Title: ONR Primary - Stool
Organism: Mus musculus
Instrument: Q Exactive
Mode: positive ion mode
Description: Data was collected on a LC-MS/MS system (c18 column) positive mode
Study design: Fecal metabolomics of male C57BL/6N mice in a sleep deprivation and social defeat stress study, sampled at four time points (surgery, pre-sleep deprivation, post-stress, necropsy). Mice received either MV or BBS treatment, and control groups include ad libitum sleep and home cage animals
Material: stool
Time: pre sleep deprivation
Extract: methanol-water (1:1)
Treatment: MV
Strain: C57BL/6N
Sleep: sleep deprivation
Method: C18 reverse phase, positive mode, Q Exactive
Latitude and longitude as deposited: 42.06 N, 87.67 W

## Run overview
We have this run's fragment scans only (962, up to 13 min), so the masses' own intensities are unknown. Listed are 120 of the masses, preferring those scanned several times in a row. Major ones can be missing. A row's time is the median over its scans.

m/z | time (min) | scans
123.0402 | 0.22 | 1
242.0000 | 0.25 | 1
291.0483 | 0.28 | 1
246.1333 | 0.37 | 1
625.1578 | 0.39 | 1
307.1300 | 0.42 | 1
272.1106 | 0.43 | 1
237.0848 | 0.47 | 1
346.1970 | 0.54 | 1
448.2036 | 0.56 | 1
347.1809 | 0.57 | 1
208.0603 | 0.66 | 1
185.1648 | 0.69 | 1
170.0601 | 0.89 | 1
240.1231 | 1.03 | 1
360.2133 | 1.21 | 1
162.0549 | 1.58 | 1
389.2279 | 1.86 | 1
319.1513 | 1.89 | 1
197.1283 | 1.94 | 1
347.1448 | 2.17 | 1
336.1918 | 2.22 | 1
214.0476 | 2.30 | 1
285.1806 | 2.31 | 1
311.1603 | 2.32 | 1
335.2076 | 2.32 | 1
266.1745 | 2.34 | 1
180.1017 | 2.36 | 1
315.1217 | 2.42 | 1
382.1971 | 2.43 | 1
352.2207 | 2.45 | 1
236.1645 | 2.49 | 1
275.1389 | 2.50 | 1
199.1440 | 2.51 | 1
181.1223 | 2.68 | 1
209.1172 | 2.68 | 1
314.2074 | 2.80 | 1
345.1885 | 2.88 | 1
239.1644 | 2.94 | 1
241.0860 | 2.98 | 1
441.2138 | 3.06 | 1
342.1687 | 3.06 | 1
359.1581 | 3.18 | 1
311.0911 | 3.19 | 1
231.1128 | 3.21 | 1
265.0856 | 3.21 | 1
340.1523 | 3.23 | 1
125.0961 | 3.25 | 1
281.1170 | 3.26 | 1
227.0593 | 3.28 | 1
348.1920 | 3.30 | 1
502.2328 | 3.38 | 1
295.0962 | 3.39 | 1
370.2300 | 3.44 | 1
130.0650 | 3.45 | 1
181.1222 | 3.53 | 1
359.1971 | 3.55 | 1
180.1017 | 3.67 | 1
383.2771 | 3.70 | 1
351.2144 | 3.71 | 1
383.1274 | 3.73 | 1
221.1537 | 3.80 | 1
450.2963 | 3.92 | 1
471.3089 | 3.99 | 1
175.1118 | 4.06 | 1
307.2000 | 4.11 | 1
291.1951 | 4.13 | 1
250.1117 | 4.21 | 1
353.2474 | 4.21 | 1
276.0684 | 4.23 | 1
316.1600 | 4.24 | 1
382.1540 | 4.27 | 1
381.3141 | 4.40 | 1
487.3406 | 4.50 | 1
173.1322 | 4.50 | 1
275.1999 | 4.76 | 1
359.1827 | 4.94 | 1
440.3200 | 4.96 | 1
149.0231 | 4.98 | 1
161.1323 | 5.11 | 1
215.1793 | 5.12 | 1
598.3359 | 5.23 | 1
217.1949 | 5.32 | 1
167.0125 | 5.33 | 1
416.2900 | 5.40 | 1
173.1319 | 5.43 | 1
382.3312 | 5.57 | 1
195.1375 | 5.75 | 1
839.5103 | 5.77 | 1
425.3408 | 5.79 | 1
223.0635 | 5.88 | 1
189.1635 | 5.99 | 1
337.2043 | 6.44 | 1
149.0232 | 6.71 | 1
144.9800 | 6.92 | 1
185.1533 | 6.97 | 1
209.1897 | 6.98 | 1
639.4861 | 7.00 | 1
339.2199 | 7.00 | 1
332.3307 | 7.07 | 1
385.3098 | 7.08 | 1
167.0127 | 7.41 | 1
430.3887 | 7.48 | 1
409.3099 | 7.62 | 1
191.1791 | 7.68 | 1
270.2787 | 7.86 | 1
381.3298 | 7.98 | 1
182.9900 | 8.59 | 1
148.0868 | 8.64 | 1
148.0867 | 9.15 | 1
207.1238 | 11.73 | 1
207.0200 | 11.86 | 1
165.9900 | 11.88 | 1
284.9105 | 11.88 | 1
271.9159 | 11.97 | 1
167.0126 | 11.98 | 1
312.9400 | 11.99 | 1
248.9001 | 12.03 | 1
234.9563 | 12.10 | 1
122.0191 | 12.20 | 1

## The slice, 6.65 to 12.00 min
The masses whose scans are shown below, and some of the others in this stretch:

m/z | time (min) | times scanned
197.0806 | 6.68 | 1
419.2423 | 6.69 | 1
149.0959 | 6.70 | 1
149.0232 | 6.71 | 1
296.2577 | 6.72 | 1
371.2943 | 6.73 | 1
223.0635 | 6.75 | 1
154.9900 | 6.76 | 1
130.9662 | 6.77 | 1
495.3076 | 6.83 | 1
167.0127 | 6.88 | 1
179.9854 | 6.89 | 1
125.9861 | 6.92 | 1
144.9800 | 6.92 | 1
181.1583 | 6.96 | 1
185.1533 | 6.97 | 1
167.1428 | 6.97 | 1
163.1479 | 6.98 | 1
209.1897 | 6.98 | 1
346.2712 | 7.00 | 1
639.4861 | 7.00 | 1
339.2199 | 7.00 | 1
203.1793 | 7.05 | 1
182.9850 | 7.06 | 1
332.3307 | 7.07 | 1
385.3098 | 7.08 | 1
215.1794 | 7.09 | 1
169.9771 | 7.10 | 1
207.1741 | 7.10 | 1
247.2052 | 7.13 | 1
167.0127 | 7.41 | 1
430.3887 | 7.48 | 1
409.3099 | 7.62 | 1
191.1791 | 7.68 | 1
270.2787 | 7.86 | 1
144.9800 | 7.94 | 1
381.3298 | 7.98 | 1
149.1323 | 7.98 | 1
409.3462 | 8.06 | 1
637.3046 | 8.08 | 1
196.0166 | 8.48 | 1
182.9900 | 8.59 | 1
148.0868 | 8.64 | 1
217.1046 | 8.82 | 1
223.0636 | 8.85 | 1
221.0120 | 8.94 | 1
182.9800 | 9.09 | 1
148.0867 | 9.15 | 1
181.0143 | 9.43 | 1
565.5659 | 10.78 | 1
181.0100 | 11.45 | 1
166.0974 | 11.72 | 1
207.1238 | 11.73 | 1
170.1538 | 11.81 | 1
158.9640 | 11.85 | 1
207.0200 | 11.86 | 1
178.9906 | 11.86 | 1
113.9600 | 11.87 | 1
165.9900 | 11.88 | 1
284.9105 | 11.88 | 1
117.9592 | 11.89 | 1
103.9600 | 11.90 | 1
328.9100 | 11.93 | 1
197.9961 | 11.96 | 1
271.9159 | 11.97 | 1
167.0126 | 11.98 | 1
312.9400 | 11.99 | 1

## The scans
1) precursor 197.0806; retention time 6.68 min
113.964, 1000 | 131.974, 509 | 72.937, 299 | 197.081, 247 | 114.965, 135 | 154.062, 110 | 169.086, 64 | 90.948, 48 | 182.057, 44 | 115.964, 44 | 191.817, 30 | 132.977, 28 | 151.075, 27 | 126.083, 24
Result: Likely formula C10H12O4 ([M+H]+, ion C10H13O4+). Much of the strong signal is not assigned to this ion.

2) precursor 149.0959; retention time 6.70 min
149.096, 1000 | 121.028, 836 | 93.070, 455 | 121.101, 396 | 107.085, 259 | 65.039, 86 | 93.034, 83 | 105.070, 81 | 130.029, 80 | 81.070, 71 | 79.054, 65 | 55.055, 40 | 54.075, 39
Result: The ion is C10H13O+. (p = 1.00).
Structure candidates for C10H12O [M+H]+, most likely first: 0.10 Mesitaldehyde, Cc1cc(C)c(C=O)c(C)c1; 0.03 Cuminaldehyde, CC(C)c1ccc(C=O)cc1; 0.03 2,4,5-trimethylbenzaldehyde, Cc1cc(C)c(C=O)cc1C; 0.84 other
Annotated peaks: 149.096 = C10H13O+ (precursor); 121.101 = C9H13+; 107.085 = C8H11+; 105.070 = C8H9+; 93.070 = C7H9+; 93.034 = C6H5O+; 81.070 = C6H9+; 79.054 = C6H7+; 65.039 = C5H5+; 55.055 = C4H7+

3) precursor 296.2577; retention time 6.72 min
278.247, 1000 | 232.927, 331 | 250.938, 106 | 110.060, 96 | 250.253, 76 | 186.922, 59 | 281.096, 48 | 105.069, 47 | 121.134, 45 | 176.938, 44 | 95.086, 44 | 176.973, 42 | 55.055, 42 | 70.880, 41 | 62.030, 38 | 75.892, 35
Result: The ion is C18H34NO2+. This scan alone may not settle the call. (p = 0.97).
Annotated peaks: 278.247 = C18H32NO+; 250.253 = C17H32N+; 110.060 = C6H8NO+; 95.086 = C7H11+; 55.055 = C4H7+

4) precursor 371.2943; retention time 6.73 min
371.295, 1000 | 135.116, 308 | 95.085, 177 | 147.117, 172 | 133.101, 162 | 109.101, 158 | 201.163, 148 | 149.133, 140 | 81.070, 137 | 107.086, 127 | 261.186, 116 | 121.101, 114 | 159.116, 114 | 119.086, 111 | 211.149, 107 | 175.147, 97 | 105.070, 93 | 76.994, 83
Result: Likely Methyl Deoxycholate, COC(=O)CCC(C)C1CCC2C3CCC4CC(O)CCC4(C)C3CC(O)C12C or a close isomer (C25H42O4, [M+H-2H2O]+). (p = 0.76).
Structure candidates, most likely first: 0.27 Methyl Deoxycholate, COC(=O)CCC(C)C1CCC2C3CCC4CC(O)CCC4(C)C3CC(O)C12C as [M+H-2H2O]+; 0.06 COC(=O)CCC(C)C1CCC2C3C(O)CC4CC(O)CCC4(C)C3CCC12C as [M+H-2H2O]+; 0.05 COC(=O)CCC(C)C1CCC2C3CCC4C=CCCC4(C)C3CC(O)C12C as [M+H-H2O]+; 0.05 COC(=O)CCC(C)C1CCC2C3CCC4CC(O)CCC4(C)C3C(O)CC12C as [M+H-2H2O]+; 0.03 CC(CCC(=O)O)C1(C)CCC2C3C(O)CC4CC(O)CCC4(C)C3CCC21C as [M+H-2H2O]+; 0.54 other
Annotated peaks: 371.295 = C25H39O2+ (precursor); 261.186 = C17H25O2+; 211.149 = C16H19+; 201.163 = C15H21+; 175.147 = C13H19+; 159.116 = C12H15+; 149.133 = C11H17+; 147.117 = C11H15+; 135.116 = C10H15+; 133.101 = C10H13+; 121.101 = C9H13+; 119.086 = C9H11+; 109.101 = C8H13+; 107.086 = C8H11+; 105.070 = C8H9+; 95.085 = C7H11+; 81.070 = C6H9+

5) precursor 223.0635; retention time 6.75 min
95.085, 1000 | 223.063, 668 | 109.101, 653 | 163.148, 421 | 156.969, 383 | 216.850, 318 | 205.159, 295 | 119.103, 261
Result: Reads as inorganic or metal-containing ion. This scan alone may not settle the call. (p = 0.78)

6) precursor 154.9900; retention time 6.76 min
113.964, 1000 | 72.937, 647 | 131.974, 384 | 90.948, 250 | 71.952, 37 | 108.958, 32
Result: Reads as inorganic or metal-containing ion. (p = 0.80)

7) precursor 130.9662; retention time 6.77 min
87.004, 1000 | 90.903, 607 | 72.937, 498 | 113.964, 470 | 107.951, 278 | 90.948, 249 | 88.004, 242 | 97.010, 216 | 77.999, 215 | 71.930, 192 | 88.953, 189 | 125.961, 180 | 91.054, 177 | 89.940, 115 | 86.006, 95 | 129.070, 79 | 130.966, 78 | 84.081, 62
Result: Reads as inorganic or metal-containing ion. (p = 0.80)

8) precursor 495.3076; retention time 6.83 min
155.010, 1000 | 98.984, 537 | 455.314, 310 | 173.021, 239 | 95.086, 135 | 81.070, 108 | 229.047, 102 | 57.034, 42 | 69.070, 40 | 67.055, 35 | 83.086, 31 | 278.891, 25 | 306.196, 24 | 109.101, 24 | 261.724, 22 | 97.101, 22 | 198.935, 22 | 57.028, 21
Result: Likely formula C24H47O8P ([M+H]+, ion C24H48O8P+). (p = 0.98).
Annotated peaks: 229.047 = C6H14O7P+; 173.021 = C3H10O6P+; 155.010 = C3H8O5P+; 98.984 = H4O4P+; 95.086 = C7H11+; 81.070 = C6H9+; 69.070 = C5H9+; 57.034 = C3H5O+

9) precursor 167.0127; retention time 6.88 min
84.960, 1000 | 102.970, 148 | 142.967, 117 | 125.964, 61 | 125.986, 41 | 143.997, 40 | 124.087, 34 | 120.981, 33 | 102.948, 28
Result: Reads as inorganic or metal-containing ion. (p = 0.80)

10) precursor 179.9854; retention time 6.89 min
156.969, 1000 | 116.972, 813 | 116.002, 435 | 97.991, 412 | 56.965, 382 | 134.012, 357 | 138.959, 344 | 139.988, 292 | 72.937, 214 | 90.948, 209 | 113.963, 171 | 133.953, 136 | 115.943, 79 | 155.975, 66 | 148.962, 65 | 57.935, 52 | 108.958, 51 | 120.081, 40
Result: Reads as inorganic or metal-containing ion. (p = 0.80)

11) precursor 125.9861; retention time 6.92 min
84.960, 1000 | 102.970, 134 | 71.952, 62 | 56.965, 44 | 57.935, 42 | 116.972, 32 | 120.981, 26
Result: Likely calcium adduct ion: CaC3H4NO2+. (p = 0.65)

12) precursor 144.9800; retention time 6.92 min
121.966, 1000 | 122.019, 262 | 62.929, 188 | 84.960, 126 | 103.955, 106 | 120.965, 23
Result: Reads as inorganic or metal-containing ion. (p = 0.80)

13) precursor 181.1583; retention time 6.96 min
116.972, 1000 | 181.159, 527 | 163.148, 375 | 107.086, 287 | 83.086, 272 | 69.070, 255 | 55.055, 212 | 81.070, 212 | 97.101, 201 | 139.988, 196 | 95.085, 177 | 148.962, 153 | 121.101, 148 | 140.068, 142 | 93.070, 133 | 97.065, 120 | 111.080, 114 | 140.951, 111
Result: The ion is C12H21O+. (p = 1.00).
Annotated peaks: 181.159 = C12H21O+ (precursor); 163.148 = C12H19+; 121.101 = C9H13+; 111.080 = C7H11O+; 107.086 = C8H11+; 97.101 = C7H13+; 97.065 = C6H9O+; 95.085 = C7H11+; 93.070 = C7H9+; 83.086 = C6H11+; 81.070 = C6H9+; 69.070 = C5H9+; 55.055 = C4H7+

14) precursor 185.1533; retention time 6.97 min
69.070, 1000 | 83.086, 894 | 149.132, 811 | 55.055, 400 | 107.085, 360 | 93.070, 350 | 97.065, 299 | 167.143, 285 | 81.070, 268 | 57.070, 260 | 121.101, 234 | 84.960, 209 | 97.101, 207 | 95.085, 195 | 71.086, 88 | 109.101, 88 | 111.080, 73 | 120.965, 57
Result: Likely delta-Undecalactone, CCCCCCC1CCCC(=O)O1 or a close isomer (C11H20O2, [M+H]+). (p = 0.80).
Structure candidates, most likely first: 0.31 delta-Undecalactone, CCCCCCC1CCCC(=O)O1 as [M+H]+; 0.06 11-hydroxyundecanoic acid, O=C(O)CCCCCCCCCCO as [M+H-H2O]+; 0.04 CCCCCCC1(C)CCC(=O)O1 as [M+H]+; 0.59 other
Annotated peaks: 167.143 = C11H19O+; 149.132 = C11H17+; 121.101 = C9H13+; 111.080 = C7H11O+; 109.101 = C8H13+; 107.085 = C8H11+; 97.101 = C7H13+; 97.065 = C6H9O+; 95.085 = C7H11+; 93.070 = C7H9+; 83.086 = C6H11+; 81.070 = C6H9+; 71.086 = C5H11+; 69.070 = C5H9+; 57.070 = C4H9+; 55.055 = C4H7+

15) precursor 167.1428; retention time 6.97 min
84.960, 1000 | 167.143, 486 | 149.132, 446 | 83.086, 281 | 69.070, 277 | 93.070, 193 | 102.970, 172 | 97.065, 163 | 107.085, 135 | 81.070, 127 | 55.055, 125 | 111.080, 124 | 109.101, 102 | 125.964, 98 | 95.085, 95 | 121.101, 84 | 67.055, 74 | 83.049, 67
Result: Elutes with scan 14, and together they fit one molecule, C11H20O2, as [M+H]+ there and [M+H-H2O]+ here. That would make the ion C11H19O+.
Annotated peaks: 167.143 = C11H19O+ (precursor); 149.132 = C11H17+; 121.101 = C9H13+; 111.080 = C7H11O+; 109.101 = C8H13+; 107.085 = C8H11+; 97.065 = C6H9O+; 95.085 = C7H11+; 93.070 = C7H9+; 83.086 = C6H11+; 83.049 = C5H7O+; 81.070 = C6H9+; 69.070 = C5H9+; 67.055 = C5H7+; 55.055 = C4H7+

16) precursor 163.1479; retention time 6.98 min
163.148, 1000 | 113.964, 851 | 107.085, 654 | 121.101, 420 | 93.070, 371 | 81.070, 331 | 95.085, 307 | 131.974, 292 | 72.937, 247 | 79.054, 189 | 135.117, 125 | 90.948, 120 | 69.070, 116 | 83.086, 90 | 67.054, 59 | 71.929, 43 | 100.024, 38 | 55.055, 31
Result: The ion is C12H19+. May be an in-source fragment. (p = 0.99).
Annotated peaks: 163.148 = C12H19+ (precursor); 135.117 = C10H15+; 121.101 = C9H13+; 107.085 = C8H11+; 95.085 = C7H11+; 93.070 = C7H9+; 83.086 = C6H11+; 81.070 = C6H9+; 79.054 = C6H7+; 69.070 = C5H9+; 67.054 = C5H7+

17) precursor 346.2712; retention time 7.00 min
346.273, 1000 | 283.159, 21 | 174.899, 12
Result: The ion is C20H37NNaO2+. Another ion of the same compound would help confirm this.

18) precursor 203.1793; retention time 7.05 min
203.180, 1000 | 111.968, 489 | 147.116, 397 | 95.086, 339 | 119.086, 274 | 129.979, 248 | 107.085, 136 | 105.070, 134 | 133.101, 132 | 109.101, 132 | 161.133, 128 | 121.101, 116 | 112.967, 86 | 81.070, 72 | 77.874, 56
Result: The ion is C15H23+. (p = 1.00).
Annotated peaks: 203.180 = C15H23+ (precursor); 161.133 = C12H17+; 147.116 = C11H15+; 133.101 = C10H13+; 121.101 = C9H13+; 119.086 = C9H11+; 109.101 = C8H13+; 107.085 = C8H11+; 105.070 = C8H9+; 95.086 = C7H11+; 81.070 = C6H9+

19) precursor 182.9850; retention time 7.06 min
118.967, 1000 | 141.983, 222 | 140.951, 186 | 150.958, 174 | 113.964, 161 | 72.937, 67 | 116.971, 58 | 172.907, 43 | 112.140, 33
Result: Reads as inorganic or metal-containing ion. (p = 0.80)

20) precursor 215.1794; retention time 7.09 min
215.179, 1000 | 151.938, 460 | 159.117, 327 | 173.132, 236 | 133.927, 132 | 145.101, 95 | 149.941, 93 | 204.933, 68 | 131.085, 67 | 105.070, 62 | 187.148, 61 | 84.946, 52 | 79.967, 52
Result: The ion is C16H23+. This scan alone may not settle the call.

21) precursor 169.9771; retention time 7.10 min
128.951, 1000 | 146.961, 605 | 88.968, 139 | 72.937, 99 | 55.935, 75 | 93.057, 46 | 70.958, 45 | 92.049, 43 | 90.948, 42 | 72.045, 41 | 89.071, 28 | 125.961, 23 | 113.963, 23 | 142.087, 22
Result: Reads as inorganic or metal-containing ion. (p = 0.80)

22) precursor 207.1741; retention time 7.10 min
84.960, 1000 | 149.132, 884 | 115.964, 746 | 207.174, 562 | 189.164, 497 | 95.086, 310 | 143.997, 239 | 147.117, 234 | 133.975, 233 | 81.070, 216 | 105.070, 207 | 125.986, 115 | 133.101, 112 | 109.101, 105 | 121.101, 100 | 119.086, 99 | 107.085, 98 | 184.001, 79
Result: The ion is C14H23O+. (p = 0.92).
Annotated peaks: 207.174 = C14H23O+ (precursor); 189.164 = C14H21+; 149.132 = C11H17+; 147.117 = C11H15+; 133.101 = C10H13+; 121.101 = C9H13+; 119.086 = C9H11+; 109.101 = C8H13+; 107.085 = C8H11+; 105.070 = C8H9+; 95.086 = C7H11+; 81.070 = C6H9+

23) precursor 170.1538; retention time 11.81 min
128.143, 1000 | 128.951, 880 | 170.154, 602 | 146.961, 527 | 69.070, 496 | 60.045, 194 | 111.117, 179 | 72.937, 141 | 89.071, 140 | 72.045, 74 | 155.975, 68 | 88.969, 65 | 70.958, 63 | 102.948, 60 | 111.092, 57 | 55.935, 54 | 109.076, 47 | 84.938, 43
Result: Best ion formula, uncertain: C10H20NO+. This scan alone may not settle the call. (p = 0.69).
Annotated peaks: 170.154 = C10H20NO+ (precursor); 128.143 = C8H18N+; 111.117 = C8H15+; 72.045 = C3H6NO+; 69.070 = C5H9+; 60.045 = C2H6NO+

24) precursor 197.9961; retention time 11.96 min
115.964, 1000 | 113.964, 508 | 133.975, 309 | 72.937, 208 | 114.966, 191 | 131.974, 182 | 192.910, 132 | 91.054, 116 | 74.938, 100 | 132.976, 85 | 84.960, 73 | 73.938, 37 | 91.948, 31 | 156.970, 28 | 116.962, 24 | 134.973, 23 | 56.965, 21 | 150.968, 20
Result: Reads as inorganic or metal-containing ion. (p = 0.80)

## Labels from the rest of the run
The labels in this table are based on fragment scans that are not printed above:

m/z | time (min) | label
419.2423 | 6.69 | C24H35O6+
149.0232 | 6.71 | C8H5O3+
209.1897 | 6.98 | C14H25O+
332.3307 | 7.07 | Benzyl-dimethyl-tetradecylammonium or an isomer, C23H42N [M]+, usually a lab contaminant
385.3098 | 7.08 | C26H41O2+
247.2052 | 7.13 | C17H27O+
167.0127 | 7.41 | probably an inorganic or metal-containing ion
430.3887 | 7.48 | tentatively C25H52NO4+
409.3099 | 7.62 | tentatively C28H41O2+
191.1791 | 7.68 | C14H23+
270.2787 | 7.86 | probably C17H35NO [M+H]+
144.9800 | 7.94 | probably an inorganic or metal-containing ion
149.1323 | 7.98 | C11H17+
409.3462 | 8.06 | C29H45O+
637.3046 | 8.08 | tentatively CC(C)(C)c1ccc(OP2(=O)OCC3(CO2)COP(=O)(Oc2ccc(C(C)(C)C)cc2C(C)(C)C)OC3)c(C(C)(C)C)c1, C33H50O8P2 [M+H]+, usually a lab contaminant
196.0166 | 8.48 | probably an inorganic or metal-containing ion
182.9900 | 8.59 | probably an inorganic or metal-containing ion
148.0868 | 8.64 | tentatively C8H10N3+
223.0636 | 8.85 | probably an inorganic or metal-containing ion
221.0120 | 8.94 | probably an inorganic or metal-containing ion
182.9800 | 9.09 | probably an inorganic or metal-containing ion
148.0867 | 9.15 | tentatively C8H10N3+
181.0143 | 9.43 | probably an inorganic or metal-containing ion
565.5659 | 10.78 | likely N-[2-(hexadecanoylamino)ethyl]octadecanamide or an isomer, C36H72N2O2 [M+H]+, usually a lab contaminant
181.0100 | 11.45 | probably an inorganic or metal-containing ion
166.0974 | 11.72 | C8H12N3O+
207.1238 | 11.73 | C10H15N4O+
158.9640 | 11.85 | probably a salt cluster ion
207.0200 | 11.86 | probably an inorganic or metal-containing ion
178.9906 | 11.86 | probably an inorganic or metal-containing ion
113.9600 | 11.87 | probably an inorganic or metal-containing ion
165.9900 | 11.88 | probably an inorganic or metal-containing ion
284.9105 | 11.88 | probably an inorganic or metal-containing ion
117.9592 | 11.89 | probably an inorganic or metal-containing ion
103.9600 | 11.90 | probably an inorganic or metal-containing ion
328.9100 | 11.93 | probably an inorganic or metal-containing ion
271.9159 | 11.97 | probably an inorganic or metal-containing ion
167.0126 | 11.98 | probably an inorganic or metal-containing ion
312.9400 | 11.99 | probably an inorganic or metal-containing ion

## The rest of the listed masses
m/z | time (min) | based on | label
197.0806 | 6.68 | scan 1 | probably C10H12O4 [M+H]+ (the spectrum may be mixed)
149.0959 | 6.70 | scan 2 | C10H13O+
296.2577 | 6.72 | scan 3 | probably C18H34NO2+
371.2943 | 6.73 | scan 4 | likely Methyl Deoxycholate or an isomer, C25H42O4 [M+H-2H2O]+
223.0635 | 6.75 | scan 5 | probably an inorganic or metal-containing ion
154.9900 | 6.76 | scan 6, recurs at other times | probably an inorganic or metal-containing ion (perhaps background, or a peak's tail)
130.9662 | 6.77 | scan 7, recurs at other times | probably an inorganic or metal-containing ion (perhaps background, or a peak's tail)
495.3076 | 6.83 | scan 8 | probably C24H47O8P [M+H]+
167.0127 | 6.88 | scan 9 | probably an inorganic or metal-containing ion
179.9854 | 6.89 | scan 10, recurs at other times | probably an inorganic or metal-containing ion (perhaps background, or a peak's tail)
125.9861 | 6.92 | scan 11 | probably a calcium adduct ion
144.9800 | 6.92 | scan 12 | probably an inorganic or metal-containing ion
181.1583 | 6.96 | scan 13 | C12H21O+
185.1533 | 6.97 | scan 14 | likely delta-Undecalactone or an isomer, C11H20O2 [M+H]+
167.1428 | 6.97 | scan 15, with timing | probably [M+H-H2O]+ of the molecule that gives 185.1533 (likely delta-Undecalactone or an isomer)
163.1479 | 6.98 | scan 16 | C12H19+
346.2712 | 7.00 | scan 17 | probably C20H37NNaO2+
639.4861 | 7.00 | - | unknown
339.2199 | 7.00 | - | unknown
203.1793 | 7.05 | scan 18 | C15H23+
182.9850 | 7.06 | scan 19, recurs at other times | probably an inorganic or metal-containing ion (perhaps background, or a peak's tail)
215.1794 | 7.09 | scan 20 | probably C16H23+
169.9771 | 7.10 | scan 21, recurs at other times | probably an inorganic or metal-containing ion (perhaps background, or a peak's tail)
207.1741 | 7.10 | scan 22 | C14H23O+
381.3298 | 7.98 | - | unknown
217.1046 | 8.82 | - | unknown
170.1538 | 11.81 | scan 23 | tentatively C10H20NO+
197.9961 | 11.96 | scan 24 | probably an inorganic or metal-containing ion

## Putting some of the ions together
- At 6.97 min, 2 masses probably come from one molecule, likely delta-Undecalactone or an isomer (C11H20O2): 185.1533 [M+H]+ and 167.1428 [M+H-H2O]+.